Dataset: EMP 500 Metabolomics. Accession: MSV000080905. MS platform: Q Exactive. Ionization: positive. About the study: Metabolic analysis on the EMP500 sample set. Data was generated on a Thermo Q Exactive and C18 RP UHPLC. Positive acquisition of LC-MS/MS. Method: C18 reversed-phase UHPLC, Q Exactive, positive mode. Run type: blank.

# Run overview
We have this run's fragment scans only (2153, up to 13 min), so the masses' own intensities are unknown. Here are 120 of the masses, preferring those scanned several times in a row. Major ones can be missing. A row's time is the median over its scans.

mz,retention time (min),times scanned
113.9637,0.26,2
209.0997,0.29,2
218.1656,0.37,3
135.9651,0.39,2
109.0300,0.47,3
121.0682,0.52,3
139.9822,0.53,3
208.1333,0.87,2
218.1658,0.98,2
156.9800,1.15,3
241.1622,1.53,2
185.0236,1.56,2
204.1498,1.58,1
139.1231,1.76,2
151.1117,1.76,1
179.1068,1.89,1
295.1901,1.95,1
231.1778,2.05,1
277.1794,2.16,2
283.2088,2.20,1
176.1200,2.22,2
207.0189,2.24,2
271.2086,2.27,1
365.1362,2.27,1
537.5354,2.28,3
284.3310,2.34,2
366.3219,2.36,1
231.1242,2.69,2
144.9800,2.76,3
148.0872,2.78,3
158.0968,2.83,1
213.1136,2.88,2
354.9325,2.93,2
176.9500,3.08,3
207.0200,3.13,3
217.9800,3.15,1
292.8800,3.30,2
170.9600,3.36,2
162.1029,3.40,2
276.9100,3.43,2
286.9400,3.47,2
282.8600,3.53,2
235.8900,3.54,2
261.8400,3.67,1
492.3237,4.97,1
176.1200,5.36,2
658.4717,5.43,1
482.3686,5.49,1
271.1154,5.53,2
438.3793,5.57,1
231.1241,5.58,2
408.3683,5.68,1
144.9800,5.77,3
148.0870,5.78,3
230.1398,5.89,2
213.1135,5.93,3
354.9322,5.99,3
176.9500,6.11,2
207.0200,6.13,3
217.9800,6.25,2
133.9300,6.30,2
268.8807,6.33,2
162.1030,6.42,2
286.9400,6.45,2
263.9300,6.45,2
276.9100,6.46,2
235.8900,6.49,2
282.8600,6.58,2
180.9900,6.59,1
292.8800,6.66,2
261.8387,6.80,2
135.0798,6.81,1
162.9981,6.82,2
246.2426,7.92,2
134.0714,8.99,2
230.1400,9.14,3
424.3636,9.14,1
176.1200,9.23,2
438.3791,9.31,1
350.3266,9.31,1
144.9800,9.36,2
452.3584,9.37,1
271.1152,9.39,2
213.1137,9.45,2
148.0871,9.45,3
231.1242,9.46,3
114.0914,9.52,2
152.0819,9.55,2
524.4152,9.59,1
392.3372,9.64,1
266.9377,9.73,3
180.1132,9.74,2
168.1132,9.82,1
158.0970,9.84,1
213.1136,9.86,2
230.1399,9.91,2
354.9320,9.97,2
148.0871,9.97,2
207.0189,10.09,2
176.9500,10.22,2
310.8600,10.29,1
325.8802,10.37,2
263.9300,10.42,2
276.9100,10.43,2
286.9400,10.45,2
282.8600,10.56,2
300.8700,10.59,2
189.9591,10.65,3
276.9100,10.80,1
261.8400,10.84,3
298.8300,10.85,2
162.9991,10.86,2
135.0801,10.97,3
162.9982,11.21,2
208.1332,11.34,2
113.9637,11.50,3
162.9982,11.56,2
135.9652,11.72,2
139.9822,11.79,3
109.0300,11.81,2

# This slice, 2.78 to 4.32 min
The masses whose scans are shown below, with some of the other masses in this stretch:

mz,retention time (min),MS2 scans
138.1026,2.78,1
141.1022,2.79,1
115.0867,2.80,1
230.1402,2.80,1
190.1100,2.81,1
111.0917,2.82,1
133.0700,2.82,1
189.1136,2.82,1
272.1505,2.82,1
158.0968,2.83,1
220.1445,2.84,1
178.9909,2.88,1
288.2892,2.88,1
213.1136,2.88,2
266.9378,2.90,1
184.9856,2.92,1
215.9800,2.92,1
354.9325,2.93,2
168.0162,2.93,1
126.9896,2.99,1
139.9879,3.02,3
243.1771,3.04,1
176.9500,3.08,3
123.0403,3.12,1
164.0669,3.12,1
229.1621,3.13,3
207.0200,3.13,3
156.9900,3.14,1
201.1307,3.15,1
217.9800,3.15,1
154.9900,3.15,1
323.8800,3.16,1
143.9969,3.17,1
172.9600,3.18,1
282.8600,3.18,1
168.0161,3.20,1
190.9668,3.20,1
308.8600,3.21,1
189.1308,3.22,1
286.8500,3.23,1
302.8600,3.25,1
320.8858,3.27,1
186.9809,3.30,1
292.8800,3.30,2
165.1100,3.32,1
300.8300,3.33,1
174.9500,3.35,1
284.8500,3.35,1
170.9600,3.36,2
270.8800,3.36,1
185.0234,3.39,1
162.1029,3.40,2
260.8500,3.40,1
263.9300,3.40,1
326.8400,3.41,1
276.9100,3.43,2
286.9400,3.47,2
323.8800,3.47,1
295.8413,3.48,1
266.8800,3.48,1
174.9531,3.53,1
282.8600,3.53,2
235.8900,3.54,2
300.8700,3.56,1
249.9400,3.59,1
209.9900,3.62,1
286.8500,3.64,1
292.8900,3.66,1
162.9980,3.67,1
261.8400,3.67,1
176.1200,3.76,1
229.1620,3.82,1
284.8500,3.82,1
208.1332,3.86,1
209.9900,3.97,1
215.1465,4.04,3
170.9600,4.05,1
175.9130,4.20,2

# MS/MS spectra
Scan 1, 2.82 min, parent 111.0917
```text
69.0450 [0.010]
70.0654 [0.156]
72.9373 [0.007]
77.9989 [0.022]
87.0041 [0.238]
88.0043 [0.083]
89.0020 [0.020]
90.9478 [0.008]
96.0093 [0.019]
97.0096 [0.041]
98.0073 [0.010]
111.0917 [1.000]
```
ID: Composition C6H11N2+; not identified further. A better scan would help confirm this.

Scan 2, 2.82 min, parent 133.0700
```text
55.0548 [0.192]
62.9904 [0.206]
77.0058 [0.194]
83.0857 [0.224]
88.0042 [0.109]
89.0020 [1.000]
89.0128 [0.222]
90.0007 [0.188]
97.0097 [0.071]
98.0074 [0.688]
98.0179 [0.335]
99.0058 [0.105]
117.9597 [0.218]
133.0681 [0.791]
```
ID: Fragments with one fitting formula: 83.0857 C6H11+, 55.0548 C4H7+.

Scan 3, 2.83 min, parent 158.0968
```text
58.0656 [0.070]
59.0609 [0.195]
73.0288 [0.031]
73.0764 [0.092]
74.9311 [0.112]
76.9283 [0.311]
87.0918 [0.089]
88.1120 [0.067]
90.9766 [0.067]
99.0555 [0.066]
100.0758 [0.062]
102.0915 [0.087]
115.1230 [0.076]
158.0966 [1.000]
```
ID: Unassigned.

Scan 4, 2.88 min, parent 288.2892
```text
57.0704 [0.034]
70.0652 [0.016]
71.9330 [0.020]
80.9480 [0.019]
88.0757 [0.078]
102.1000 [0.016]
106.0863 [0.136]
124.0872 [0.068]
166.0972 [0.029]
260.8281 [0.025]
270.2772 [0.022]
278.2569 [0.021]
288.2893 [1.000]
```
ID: Composition C17H38NO2+; not identified further.
Peak assignments: 288.2893 C17H38NO2+ precursor | 106.0863 C4H12NO2+ (C13H26 lost) | 88.0757 C4H10NO+ | 70.0652 C4H8N+ | 57.0704 C4H9+

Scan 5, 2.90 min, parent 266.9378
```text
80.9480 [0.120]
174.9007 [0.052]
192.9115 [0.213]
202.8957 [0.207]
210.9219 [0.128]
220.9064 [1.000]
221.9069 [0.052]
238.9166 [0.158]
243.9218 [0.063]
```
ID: Reads as inorganic or metal-containing ion.

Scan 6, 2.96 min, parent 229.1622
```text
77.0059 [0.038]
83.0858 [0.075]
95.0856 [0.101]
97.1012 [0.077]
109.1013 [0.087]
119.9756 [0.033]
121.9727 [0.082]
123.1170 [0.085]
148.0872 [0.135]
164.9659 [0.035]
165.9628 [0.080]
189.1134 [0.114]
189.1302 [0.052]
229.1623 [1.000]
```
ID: Likely formula C13H24OS ([M+H]+, ion C13H25OS+). A better scan would help confirm this.
Peak assignments: 229.1623 C13H25OS+ precursor | 189.1302 C10H21OS+ (C3H4 lost) | 123.1170 C9H15+ (C4H10OS lost) | 109.1013 C8H13+ (C5H12OS lost) | 97.1012 C7H13+ (C6H12OS lost) | 95.0856 C7H11+ (C6H14OS lost) | 83.0858 C6H11+ (C7H14OS lost) | 77.0059 C2H5OS+ (C11H20 lost)

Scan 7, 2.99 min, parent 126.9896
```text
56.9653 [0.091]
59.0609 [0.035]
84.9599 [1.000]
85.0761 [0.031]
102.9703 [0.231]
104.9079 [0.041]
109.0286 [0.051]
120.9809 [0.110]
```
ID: Reads as inorganic or metal-containing ion.

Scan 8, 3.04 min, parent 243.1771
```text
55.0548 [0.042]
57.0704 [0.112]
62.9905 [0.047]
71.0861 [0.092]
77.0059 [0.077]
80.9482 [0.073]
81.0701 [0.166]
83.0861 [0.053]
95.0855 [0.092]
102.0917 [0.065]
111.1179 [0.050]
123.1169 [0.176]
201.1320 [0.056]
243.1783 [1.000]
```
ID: Fragments with one fitting formula: 123.1169 C9H15+, 95.0855 C7H11+, 83.0861 C6H11+, 81.0701 C6H9+, 71.0861 C5H11+, 57.0704 C4H9+, 55.0548 C4H7+.

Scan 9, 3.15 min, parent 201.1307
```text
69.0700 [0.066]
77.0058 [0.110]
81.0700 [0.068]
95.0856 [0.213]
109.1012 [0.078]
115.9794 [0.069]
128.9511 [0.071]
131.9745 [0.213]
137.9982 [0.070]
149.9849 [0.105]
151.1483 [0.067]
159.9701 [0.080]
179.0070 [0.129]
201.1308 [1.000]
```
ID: Ion formula probably C11H21OS+.

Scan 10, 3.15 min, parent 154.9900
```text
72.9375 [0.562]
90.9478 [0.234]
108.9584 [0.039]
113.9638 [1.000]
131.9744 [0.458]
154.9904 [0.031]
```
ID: Reads as inorganic or metal-containing ion.

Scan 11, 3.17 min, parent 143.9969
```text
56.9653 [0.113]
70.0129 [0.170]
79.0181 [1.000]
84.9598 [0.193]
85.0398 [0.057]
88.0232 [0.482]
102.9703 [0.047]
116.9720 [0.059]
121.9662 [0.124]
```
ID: Fragments with one fitting formula: 79.0181 C5H3O+.

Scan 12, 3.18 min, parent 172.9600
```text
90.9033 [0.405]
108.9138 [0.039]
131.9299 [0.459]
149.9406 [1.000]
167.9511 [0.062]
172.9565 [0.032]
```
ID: Reads as inorganic or metal-containing ion.

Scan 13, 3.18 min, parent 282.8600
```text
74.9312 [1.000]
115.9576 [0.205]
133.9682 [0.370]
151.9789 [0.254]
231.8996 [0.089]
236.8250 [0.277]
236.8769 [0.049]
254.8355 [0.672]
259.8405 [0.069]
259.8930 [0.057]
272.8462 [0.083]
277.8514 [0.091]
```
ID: Reads as inorganic or metal-containing ion.

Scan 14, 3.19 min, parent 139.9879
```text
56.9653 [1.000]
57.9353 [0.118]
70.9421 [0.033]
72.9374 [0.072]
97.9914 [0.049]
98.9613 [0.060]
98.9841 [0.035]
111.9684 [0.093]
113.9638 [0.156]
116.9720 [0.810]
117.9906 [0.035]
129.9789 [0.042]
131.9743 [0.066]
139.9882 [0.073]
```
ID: Reads as inorganic or metal-containing ion.

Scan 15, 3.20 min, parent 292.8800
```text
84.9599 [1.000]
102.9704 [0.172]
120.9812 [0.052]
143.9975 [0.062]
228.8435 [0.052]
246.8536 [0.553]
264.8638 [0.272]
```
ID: Reads as inorganic or metal-containing ion.

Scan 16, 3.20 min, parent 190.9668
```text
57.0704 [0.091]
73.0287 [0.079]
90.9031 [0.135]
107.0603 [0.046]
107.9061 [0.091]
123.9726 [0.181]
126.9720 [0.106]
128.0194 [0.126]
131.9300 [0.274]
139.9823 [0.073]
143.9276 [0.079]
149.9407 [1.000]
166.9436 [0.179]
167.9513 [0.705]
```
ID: Reads as inorganic or metal-containing ion.

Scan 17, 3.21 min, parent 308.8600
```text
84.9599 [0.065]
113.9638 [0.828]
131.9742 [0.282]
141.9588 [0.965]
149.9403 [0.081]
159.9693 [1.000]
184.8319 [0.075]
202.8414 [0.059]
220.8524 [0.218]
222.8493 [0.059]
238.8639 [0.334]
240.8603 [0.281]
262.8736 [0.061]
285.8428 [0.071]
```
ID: Reads as inorganic or metal-containing ion.

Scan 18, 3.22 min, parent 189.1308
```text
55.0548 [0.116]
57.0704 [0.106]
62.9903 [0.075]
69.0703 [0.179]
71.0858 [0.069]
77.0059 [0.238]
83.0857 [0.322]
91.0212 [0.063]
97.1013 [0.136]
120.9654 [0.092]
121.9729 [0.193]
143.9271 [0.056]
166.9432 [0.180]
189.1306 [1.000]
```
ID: Composition C10H21OS+; not identified further.
Peak assignments: 189.1306 C10H21OS+ precursor | 97.1013 C7H13+ (C3H8OS lost) | 91.0212 C3H7OS+ (C7H14 lost) | 83.0857 C6H11+ (C4H10OS lost) | 77.0059 C2H5OS+ (C8H16 lost) | 71.0858 C5H11+ (C5H10OS lost) | 69.0703 C5H9+ (C5H12OS lost) | 62.9903 CH3OS+ (C9H18 lost) | 57.0704 C4H9+ (C6H12OS lost) | 55.0548 C4H7+ (C6H14OS lost)

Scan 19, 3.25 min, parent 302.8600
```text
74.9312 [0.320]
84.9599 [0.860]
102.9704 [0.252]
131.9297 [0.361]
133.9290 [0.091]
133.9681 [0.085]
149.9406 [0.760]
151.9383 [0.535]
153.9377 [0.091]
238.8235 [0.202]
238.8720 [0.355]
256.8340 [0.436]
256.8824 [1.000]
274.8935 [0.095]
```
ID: Reads as inorganic or metal-containing ion.

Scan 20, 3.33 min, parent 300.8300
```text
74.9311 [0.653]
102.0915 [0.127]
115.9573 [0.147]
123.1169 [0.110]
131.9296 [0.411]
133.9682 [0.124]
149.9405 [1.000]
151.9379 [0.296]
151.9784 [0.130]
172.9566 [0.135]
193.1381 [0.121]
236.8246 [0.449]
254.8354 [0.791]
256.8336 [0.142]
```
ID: Reads as inorganic or metal-containing ion.

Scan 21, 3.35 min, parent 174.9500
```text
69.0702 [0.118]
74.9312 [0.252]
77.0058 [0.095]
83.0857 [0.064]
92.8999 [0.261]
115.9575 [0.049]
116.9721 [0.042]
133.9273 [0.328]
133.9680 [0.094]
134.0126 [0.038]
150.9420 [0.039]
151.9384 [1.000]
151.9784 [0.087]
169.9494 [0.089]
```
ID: Reads as inorganic or metal-containing ion.

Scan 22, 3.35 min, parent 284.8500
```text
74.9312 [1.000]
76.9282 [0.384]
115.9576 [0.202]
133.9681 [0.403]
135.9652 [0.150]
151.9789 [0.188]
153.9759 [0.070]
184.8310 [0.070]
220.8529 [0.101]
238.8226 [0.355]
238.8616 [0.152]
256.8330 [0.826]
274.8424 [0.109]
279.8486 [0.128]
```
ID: Reads as inorganic or metal-containing ion.

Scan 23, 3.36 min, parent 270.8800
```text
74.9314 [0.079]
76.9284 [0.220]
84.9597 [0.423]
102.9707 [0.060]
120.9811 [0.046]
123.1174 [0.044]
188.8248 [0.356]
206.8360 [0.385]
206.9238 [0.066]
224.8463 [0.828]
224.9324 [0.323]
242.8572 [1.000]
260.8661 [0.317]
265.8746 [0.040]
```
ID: Reads as inorganic or metal-containing ion.

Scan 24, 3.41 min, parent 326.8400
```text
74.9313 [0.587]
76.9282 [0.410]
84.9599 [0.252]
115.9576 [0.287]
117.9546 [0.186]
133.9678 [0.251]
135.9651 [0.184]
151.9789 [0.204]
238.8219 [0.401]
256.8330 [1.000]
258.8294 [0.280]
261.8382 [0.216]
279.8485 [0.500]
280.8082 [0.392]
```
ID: Reads as inorganic or metal-containing ion.

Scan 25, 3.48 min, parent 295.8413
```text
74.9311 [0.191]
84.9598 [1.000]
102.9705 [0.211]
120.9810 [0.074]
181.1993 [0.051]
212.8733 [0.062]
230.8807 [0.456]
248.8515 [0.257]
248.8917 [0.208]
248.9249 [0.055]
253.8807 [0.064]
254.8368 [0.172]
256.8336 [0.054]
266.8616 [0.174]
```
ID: Reads as inorganic or metal-containing ion.

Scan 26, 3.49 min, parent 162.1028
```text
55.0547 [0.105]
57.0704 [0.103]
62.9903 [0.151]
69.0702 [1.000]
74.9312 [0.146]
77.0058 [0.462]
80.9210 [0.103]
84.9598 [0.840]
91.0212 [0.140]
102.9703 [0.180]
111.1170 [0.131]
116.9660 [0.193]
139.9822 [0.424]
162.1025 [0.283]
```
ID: Likely formula C8H16OS ([M+H]+, ion C8H17OS+). The selected precursor is its M+1 isotope peak.

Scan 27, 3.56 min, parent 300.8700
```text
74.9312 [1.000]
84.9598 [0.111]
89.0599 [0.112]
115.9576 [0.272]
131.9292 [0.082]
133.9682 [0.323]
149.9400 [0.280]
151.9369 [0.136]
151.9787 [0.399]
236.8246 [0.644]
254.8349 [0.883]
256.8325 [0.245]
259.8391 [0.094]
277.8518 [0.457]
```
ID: Reads as inorganic or metal-containing ion.

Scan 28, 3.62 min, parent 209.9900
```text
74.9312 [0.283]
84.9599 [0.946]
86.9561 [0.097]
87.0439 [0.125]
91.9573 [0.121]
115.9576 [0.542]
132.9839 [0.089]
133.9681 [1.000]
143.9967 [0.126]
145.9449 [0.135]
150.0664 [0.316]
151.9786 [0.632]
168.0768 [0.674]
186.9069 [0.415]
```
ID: Unknown.

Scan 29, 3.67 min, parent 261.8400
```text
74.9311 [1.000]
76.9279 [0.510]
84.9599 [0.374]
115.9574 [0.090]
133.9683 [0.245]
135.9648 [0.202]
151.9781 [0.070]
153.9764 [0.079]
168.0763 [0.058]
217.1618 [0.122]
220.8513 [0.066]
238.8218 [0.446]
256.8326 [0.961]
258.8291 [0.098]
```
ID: Reads as inorganic or metal-containing ion.

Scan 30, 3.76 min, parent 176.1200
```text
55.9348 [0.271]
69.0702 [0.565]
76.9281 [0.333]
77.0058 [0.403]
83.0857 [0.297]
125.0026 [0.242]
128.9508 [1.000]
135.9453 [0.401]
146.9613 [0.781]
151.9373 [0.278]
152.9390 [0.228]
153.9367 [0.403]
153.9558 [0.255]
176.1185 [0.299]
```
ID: Fragments with one fitting formula: 83.0857 C6H11+, 69.0702 C5H9+.

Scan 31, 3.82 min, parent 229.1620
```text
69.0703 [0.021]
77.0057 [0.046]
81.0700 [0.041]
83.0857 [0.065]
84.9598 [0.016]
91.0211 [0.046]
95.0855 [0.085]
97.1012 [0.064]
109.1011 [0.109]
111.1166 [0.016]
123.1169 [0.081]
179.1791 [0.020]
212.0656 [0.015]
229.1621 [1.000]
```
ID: Likely formula C13H24OS ([M+H]+, ion C13H25OS+).
Peak assignments: 229.1621 C13H25OS+ precursor | 179.1791 C13H23+ (H2OS lost) | 123.1169 C9H15+ (C4H10OS lost) | 111.1166 C8H15+ (C5H10OS lost) | 109.1011 C8H13+ (C5H12OS lost) | 97.1012 C7H13+ (C6H12OS lost) | 95.0855 C7H11+ (C6H14OS lost) | 91.0211 C3H7OS+ (C10H18 lost) | 83.0857 C6H11+ (C7H14OS lost) | 81.0700 C6H9+ (C7H16OS lost) | 77.0057 C2H5OS+ (C11H20 lost) | 69.0703 C5H9+ (C8H16OS lost)

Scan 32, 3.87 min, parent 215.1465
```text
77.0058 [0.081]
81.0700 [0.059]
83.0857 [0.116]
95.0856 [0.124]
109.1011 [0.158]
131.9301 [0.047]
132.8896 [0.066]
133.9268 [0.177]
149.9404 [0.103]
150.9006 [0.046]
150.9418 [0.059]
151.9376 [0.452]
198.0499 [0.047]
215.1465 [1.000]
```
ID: Ion formula probably C12H23OS+. The call may need more than this one scan.

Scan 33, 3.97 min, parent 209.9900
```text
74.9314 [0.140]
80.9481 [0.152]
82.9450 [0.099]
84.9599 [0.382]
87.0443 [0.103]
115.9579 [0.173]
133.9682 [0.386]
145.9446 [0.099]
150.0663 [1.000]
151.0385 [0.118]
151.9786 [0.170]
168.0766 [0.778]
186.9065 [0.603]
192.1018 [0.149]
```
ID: Losses from the precursor: C5H7NO3 to 80.9481.

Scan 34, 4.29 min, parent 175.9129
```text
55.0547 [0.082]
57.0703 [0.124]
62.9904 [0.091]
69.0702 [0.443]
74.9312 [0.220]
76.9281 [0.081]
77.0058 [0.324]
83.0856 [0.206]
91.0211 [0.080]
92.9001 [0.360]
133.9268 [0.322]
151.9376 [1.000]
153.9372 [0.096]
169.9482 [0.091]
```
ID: Reads as inorganic or metal-containing ion. A better scan would help confirm this.

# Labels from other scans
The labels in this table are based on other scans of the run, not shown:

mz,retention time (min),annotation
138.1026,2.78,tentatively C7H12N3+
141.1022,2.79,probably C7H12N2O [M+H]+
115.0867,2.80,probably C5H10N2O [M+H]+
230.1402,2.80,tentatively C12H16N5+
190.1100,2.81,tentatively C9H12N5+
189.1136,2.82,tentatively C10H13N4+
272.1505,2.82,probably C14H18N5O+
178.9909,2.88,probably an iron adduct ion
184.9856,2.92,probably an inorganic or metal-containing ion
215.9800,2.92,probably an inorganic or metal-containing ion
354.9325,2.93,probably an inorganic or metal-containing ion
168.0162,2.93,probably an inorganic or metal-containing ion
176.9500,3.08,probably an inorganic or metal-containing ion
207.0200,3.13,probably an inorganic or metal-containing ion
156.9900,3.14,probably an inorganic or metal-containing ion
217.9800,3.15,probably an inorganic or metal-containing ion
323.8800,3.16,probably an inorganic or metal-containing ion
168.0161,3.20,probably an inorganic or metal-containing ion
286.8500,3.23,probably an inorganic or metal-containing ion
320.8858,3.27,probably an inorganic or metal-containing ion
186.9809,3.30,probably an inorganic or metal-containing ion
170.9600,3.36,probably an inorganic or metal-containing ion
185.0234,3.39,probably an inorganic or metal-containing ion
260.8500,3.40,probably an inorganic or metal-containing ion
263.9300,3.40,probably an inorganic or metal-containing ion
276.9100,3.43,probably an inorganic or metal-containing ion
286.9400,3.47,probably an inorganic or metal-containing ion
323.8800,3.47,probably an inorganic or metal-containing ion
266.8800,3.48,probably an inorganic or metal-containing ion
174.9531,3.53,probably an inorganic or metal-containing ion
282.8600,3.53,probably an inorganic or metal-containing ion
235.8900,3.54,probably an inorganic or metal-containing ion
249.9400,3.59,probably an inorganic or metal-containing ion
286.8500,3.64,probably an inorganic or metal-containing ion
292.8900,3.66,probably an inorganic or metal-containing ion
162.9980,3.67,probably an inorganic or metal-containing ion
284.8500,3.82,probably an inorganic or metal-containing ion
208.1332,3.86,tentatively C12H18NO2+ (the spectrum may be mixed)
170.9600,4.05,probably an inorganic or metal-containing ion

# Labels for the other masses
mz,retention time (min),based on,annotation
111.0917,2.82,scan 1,probably C6H11N2+
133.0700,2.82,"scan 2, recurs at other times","unknown (perhaps background, or a peak's tail)"
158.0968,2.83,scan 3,unknown
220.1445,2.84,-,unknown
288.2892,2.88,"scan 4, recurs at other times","C17H38NO2+ (perhaps background, or a peak's tail)"
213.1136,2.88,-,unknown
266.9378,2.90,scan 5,probably an inorganic or metal-containing ion
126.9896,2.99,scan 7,probably an inorganic or metal-containing ion
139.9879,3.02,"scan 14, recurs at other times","probably an inorganic or metal-containing ion (perhaps background, or a peak's tail)"
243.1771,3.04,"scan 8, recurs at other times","unknown (perhaps background, or a peak's tail)"
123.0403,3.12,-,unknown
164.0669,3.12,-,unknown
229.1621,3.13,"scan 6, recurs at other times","probably C13H24OS [M+H]+ (perhaps background, or a peak's tail)"
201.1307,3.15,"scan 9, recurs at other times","tentatively C11H21OS+ (perhaps background, or a peak's tail)"
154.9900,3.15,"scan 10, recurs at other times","probably an inorganic or metal-containing ion (perhaps background, or a peak's tail)"
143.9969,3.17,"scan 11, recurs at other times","unknown (perhaps background, or a peak's tail)"
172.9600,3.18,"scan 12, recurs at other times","probably an inorganic or metal-containing ion (perhaps background, or a peak's tail)"
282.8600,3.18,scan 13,probably an inorganic or metal-containing ion
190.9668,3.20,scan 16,probably an inorganic or metal-containing ion
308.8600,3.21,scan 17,probably an inorganic or metal-containing ion
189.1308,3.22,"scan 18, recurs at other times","C10H21OS+ (perhaps background, or a peak's tail)"
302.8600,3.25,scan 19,probably an inorganic or metal-containing ion
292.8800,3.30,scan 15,probably an inorganic or metal-containing ion
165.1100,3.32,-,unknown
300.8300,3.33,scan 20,probably an inorganic or metal-containing ion
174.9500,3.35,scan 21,probably an inorganic or metal-containing ion
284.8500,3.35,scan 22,probably an inorganic or metal-containing ion
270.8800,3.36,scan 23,probably an inorganic or metal-containing ion
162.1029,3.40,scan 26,perhaps an isotope peak of C8H17OS+
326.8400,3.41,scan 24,probably an inorganic or metal-containing ion
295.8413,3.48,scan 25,probably an inorganic or metal-containing ion
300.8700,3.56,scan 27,probably an inorganic or metal-containing ion
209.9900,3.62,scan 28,unknown
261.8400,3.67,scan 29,probably an inorganic or metal-containing ion
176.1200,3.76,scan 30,unknown
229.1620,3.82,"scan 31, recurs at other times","probably C13H24OS [M+H]+ (perhaps background, or a peak's tail)"
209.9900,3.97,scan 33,unknown
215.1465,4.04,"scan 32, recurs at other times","tentatively C12H23OS+ (perhaps background, or a peak's tail)"
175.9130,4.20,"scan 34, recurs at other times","probably an inorganic or metal-containing ion (perhaps background, or a peak's tail)"